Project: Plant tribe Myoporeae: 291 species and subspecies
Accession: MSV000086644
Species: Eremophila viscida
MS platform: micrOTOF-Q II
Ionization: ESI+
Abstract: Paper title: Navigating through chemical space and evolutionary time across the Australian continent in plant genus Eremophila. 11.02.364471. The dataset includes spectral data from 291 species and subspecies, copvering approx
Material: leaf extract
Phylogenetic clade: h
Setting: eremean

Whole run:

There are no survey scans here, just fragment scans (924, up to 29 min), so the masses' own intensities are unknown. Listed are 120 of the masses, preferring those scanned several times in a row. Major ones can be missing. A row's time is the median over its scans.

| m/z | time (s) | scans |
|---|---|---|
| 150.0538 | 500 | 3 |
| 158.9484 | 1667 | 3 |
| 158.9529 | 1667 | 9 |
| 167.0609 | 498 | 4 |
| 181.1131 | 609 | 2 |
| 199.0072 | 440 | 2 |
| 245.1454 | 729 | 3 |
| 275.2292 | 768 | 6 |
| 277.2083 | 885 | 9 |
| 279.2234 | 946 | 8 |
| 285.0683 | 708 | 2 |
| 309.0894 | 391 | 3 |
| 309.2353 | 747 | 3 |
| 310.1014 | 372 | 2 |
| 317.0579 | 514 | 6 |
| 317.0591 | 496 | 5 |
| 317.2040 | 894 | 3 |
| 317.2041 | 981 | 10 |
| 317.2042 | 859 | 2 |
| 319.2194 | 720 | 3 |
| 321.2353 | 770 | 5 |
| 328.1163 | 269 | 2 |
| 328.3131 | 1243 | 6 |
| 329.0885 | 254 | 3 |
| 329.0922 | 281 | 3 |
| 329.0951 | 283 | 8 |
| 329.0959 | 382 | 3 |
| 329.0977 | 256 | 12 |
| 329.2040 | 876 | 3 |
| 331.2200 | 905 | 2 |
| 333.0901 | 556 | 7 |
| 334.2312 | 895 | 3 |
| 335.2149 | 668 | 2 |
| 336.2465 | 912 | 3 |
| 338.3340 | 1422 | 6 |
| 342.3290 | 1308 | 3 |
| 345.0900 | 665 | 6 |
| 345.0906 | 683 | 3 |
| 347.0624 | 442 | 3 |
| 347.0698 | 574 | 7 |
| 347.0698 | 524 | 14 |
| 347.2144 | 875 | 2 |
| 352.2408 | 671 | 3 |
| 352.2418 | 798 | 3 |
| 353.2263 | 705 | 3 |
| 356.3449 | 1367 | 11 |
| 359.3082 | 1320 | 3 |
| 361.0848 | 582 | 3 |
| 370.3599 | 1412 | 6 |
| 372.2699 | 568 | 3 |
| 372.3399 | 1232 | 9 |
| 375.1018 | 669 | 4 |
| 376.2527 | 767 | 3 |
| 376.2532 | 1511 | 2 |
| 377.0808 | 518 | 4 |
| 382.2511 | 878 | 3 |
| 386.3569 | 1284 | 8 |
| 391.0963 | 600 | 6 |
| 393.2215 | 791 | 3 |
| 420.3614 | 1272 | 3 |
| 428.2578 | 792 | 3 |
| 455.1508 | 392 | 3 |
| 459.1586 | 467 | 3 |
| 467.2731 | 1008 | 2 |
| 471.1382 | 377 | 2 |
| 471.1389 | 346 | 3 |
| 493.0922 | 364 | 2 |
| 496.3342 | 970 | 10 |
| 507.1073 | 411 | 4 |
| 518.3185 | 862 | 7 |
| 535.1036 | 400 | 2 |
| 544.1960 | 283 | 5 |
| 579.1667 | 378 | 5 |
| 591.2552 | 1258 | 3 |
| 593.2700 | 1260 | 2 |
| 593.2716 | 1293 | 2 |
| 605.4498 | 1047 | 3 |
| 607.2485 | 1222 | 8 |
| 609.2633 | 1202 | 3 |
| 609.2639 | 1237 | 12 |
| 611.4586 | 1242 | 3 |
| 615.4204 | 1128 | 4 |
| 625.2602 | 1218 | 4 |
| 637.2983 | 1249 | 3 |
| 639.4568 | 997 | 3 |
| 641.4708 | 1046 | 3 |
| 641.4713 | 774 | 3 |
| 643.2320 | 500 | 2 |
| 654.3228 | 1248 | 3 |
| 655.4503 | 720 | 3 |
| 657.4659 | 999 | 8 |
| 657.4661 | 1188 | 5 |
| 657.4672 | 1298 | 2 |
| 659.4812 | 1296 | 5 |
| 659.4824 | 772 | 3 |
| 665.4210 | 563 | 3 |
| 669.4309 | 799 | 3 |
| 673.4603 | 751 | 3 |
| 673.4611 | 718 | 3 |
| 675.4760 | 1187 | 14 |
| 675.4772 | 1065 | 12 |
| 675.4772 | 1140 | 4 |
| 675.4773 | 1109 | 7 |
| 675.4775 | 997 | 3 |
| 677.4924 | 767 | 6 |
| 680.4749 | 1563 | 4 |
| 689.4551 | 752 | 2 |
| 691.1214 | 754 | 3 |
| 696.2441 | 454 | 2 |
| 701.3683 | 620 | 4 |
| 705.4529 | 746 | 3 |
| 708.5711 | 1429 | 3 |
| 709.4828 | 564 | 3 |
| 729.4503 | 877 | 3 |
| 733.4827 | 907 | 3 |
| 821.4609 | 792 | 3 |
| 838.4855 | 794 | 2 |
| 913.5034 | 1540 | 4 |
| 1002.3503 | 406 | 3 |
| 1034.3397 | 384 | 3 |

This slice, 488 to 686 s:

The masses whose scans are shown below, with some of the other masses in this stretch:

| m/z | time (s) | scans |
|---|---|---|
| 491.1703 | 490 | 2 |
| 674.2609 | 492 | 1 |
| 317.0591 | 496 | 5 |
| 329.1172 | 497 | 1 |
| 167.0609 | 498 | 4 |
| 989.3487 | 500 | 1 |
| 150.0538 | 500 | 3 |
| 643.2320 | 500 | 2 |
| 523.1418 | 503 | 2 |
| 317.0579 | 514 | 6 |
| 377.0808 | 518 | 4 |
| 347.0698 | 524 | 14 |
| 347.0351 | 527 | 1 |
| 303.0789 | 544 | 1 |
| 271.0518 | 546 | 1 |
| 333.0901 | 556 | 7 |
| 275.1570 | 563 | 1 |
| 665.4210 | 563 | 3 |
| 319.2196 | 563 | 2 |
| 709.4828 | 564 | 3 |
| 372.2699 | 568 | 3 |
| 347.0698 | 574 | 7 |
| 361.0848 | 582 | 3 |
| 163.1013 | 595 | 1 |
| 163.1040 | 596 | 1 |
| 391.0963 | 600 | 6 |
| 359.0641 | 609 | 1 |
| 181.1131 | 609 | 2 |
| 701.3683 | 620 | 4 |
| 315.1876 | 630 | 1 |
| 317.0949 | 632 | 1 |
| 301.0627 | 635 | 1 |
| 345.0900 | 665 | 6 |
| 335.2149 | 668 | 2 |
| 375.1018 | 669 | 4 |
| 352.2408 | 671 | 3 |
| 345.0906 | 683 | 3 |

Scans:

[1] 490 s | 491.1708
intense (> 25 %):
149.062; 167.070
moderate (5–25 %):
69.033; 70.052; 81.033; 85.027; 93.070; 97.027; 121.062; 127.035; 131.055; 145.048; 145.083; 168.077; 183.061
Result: Composition C21H31O13+; not identified further. Some main peaks are unassigned, so the spectrum may be mixed.

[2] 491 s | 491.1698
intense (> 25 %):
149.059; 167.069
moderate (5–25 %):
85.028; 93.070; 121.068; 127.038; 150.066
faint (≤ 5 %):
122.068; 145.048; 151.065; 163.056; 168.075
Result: Composition C21H31O13+; not identified further. This scan alone may not settle the call. Estimated probability 0.93.
Peak assignments: 167.069 = C9H11O3+; 149.059 = C9H9O2+; 145.048 = C6H9O4+; 127.038 = C6H7O3+; 93.070 = C7H9+; 85.028 = C4H5O2+

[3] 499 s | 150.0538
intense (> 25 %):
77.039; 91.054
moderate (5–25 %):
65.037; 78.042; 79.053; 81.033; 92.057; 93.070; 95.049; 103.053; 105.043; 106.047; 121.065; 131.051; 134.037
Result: Tentative composition C8H8NO2+. This scan alone may not settle the call. Estimated probability 0.66.
Peak assignments: 95.049 = C6H7O+ (C2HNO lost); 91.054 = C7H7+ (CHNO2 lost); 81.033 = C5H5O+ (C3H3NO lost); 79.053 = C6H7+ (C2HNO2 lost); 77.039 = C6H5+ (C2H3NO2 lost); 65.037 = C5H5+ (C3H3NO2 lost)

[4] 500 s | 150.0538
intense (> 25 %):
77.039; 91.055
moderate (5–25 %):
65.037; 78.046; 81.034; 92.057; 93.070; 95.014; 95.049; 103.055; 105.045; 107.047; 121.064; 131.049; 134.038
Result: Tentative composition C8H8NO2+. This scan alone may not settle the call. Estimated probability 0.57.
Peak assignments: 107.047 = C7H7O+ (HNCO lost); 95.049 = C6H7O+ (C2HNO lost); 95.014 = C5H3O2+ (C3H5N lost); 91.055 = C7H7+ (CHNO2 lost); 81.034 = C5H5O+ (C3H3NO lost); 77.039 = C6H5+ (C2H3NO2 lost)

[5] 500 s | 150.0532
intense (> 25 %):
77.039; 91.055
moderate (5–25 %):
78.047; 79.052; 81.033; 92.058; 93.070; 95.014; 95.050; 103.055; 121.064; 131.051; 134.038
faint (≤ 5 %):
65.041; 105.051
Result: Tentative composition C8H8NO2+. This scan alone may not settle the call. Estimated probability 0.58.
Peak assignments: 95.050 = C6H7O+ (C2HNO lost); 95.014 = C5H3O2+ (C3H5N lost); 91.055 = C7H7+ (CHNO2 lost); 81.033 = C5H5O+ (C3H3NO lost); 79.052 = C6H7+ (C2HNO2 lost); 77.039 = C6H5+ (C2H3NO2 lost)

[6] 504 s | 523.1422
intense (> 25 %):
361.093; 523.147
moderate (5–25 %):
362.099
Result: Tentative composition C22H28NaO13+. Estimated probability 0.51.

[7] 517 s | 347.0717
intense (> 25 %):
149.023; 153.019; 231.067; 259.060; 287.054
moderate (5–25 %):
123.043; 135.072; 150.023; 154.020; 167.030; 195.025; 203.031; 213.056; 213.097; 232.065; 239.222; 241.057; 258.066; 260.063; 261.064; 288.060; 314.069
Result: Likely Axillarin, COc1c(O)cc2oc(-c3ccc(O)c(O)c3)c(OC)c(=O)c2c1O or a close isomer (C17H14O8, [M+H]+). Estimated probability 0.87. Class: Flavonoids. This scan alone may not settle the call.
Peak assignments: 287.054 = C15H11O6+ (C2H4O2 lost); 259.060 = C14H11O5+ (C3H4O3 lost); 231.067 = C13H11O4+ (C4H4O4 lost); 213.056 = C13H9O3+ (C4H6O5 lost); 153.019 = C7H5O4+ (C10H10O4 lost); 149.023 = C8H5O3+ (C9H10O5 lost); 123.043 = C7H7O2+
Possible structures for C17H14O8 [M+H]+ (probability): Axillarin, COc1c(O)cc2oc(-c3ccc(O)c(O)c3)c(OC)c(=O)c2c1O, p=23%; other, p=77%

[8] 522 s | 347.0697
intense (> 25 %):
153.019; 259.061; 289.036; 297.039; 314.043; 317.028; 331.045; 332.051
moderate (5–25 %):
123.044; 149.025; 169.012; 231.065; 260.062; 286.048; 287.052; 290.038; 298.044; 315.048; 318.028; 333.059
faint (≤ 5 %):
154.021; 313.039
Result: Likely metal adduct ion. Estimated probability 0.75.

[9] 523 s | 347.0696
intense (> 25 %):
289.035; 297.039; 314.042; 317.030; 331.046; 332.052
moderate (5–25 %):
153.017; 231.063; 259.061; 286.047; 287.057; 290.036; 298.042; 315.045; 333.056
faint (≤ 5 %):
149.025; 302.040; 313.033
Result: Likely metal adduct ion. Estimated probability 0.75.

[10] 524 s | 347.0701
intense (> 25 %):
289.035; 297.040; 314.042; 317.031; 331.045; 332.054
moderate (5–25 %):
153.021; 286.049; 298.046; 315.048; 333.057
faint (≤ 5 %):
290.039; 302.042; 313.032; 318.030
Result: Likely metal adduct ion. Estimated probability 0.75.

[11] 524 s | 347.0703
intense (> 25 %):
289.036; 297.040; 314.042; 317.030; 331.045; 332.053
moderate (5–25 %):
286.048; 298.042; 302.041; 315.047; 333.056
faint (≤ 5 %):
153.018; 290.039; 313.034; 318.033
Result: Likely metal adduct ion. Estimated probability 0.75.

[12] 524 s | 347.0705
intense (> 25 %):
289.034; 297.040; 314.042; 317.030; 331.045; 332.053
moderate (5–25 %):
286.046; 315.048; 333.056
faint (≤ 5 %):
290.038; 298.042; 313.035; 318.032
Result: Axillarin, COc1c(O)cc2oc(-c3ccc(O)c(O)c3)c(OC)c(=O)c2c1O or a close isomer (C17H14O8, [M+H]+). Estimated probability 1.00. Class: Flavonoids.
Peak assignments: 331.045 = C16H11O8+ (CH4 lost); 317.030 = C15H9O8+ (C2H6 lost); 313.035 = C16H9O7+; 297.040 = C16H9O6+; 289.034 = C14H9O7+ (C3H6O lost)
Possible structures for C17H14O8 [M+H]+ (probability): Axillarin, COc1c(O)cc2oc(-c3ccc(O)c(O)c3)c(OC)c(=O)c2c1O, p=28%; other, p=72%

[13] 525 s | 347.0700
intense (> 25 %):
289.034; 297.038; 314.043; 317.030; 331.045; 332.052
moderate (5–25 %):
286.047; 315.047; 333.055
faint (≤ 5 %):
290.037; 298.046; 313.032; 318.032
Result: Likely metal adduct ion. Estimated probability 0.75.

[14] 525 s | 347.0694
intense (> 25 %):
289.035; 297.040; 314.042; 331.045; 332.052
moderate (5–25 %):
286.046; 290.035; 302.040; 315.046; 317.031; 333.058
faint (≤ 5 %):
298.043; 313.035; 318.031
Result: Likely metal adduct ion. Estimated probability 0.75.

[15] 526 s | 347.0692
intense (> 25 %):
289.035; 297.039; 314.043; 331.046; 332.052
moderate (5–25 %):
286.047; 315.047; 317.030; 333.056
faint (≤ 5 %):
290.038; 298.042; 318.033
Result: Likely metal adduct ion. Estimated probability 0.75.

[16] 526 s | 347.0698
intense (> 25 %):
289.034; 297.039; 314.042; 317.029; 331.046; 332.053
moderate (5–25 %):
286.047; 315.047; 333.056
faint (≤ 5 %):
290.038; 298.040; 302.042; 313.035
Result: Likely metal adduct ion. Estimated probability 0.75.

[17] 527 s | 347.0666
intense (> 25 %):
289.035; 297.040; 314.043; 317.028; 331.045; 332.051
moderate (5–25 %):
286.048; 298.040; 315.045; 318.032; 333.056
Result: Likely metal adduct ion. Estimated probability 0.75.

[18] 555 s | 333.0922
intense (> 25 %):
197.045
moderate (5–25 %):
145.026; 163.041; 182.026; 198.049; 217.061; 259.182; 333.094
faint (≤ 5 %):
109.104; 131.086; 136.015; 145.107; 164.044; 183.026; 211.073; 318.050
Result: Tentative composition C17H17O7+. Estimated probability 0.77.
Peak assignments: 333.094 = precursor; 211.073 = C14H11O2+ (C3H6O5 lost); 197.045 = C9H9O5+ (C8H8O2 lost); 131.086 = C10H11+
Possible structures for C17H16O7 [M+H]+ (probability): COc1c(O)cc2c(c1OC)OC(c1cc(O)ccc1O)CC2=O, p=8%; Dioclein, COc1cc2c(c(O)c1OC)C(=O)CC(c1cc(O)ccc1O)O2, p=8%; 5,2',5'-trihydroxy-7,8-dimethoxyflavanone, COc1cc(O)c2c(c1OC)OC(c1cc(O)ccc1O)CC2=O, p=4%; CCOc1c(O)cc2c(c1O)C(=O)CC(c1cccc(O)c1O)O2, p=3%; other, p=77%

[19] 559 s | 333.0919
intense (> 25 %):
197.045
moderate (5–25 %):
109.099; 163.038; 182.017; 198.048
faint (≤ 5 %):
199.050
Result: Tentative composition C17H17O7+. Estimated probability 0.77.
Peak assignments: 197.045 = C9H9O5+ (C8H8O2 lost); 163.038 = C9H7O3+ (C8H10O4 lost)
Possible structures for C17H16O7 [M+H]+ (probability): COc1c(O)cc2c(c1OC)OC(c1cc(O)ccc1O)CC2=O, p=8%; Dioclein, COc1cc2c(c(O)c1OC)C(=O)CC(c1cc(O)ccc1O)O2, p=8%; 5,2',5'-trihydroxy-7,8-dimethoxyflavanone, COc1cc(O)c2c(c1OC)OC(c1cc(O)ccc1O)CC2=O, p=4%; CCOc1c(O)cc2c(c1O)C(=O)CC(c1cccc(O)c1O)O2, p=3%; other, p=77%

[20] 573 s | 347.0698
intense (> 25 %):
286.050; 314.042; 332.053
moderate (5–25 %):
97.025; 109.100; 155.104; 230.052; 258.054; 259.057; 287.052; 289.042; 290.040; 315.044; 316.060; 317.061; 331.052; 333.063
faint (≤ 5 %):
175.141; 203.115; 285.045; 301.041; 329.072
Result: Tentative composition C17H15O8+. Estimated probability 0.79.
Peak assignments: 333.063 = C16H13O8+ (CH2 lost)

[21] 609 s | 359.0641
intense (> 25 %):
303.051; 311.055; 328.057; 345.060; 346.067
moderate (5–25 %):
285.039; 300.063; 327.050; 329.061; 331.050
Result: Likely metal adduct ion. Estimated probability 0.66.

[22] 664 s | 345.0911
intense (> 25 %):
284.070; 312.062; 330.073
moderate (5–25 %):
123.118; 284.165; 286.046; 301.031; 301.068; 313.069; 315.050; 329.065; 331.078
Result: Likely Eupatorin, COc1ccc(-c2cc(=O)c3c(O)c(OC)c(OC)cc3o2)cc1O or a close isomer (C18H16O7, [M+H]+). Estimated probability 0.88. Class: Flavonoids.
Peak assignments: 329.065 = C17H13O7+ (CH4 lost); 315.050 = C16H11O7+ (C2H6 lost); 313.069 = C17H13O6+ (CH4O lost); 301.068 = C16H13O6+ (C2H4O lost); 301.031 = C15H9O7+ (C3H8 lost)

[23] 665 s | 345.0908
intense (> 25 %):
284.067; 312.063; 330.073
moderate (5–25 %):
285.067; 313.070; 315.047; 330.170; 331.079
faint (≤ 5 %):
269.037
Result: Tentative composition C18H17O7+. Estimated probability 0.80.
Peak assignments: 315.047 = C16H11O7+ (C2H6 lost); 313.070 = C17H13O6+ (CH4O lost)
Possible structures for C18H16O7 [M+H]+ (probability): Nevadensin, COc1ccc(-c2cc(=O)c3c(O)c(OC)c(O)c(OC)c3o2)cc1, p=6%; COc1cccc(-c2oc3cc(O)cc(O)c3c(=O)c2OC)c1OC, p=4%; other, p=90%

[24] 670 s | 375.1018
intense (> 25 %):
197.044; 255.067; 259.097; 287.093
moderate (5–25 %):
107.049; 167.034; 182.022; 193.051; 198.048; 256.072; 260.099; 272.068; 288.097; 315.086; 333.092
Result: C19H19O8+; most likely C19H18O8 as [M+H]+. No structure assigned. Estimated probability 0.98. Class: Flavonoids.
Peak assignments: 315.086 = C17H15O6+ (C2H4O2 lost); 287.093 = C16H15O5+ (C3H4O3 lost); 259.097 = C15H15O4+ (C4H4O4 lost); 255.067 = C15H11O4+ (C4H8O4 lost); 197.044 = C9H9O5+ (C10H10O3 lost); 193.051 = C10H9O4+ (C9H10O4 lost); 167.034 = C8H7O4+; 107.049 = C7H7O+

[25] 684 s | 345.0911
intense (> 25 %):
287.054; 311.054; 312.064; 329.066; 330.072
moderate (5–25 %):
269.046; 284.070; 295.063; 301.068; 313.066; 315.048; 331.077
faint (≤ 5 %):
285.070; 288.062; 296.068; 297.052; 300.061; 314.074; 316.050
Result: Tentative composition C18H17O7+. Estimated probability 0.80.
Peak assignments: 329.066 = C17H13O7+ (CH4 lost); 315.048 = C16H11O7+ (C2H6 lost); 311.054 = C17H11O6+; 301.068 = C16H13O6+ (C2H4O lost); 295.063 = C17H11O5+; 287.054 = C15H11O6+ (C3H6O lost); 269.046 = C15H9O5+ (C3H8O2 lost)

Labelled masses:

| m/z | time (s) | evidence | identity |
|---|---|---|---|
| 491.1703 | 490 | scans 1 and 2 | probably C21H31O13+ (the spectrum may be mixed) |
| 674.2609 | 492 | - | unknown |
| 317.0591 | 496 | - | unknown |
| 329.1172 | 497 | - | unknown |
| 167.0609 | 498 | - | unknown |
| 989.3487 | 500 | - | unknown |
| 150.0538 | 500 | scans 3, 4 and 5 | tentatively C8H8NO2+ |
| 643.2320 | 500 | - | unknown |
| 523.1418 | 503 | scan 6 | tentatively C22H28NaO13+ |
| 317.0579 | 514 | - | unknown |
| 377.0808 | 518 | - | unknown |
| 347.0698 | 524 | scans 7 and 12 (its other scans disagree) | likely Axillarin or an isomer, C17H14O8 [M+H]+ |
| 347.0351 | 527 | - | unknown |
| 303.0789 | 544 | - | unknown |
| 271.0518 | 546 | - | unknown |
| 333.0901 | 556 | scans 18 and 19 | tentatively C17H17O7+ |
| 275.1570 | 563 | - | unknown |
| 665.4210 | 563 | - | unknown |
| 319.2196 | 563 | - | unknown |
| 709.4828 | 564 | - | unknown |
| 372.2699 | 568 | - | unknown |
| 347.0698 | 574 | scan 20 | tentatively C17H15O8+ |
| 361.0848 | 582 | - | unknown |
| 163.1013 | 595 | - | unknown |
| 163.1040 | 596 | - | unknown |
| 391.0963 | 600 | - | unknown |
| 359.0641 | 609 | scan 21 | probably a metal adduct ion |
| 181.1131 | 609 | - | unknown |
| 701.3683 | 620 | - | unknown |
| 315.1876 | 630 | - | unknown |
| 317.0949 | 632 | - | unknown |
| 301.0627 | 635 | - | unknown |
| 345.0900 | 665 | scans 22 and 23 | likely Eupatorin or an isomer, C18H16O7 [M+H]+ |
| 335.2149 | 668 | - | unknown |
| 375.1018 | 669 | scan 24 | probably C19H18O8 [M+H]+ |
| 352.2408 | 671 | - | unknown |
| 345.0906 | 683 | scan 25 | tentatively C18H17O7+ |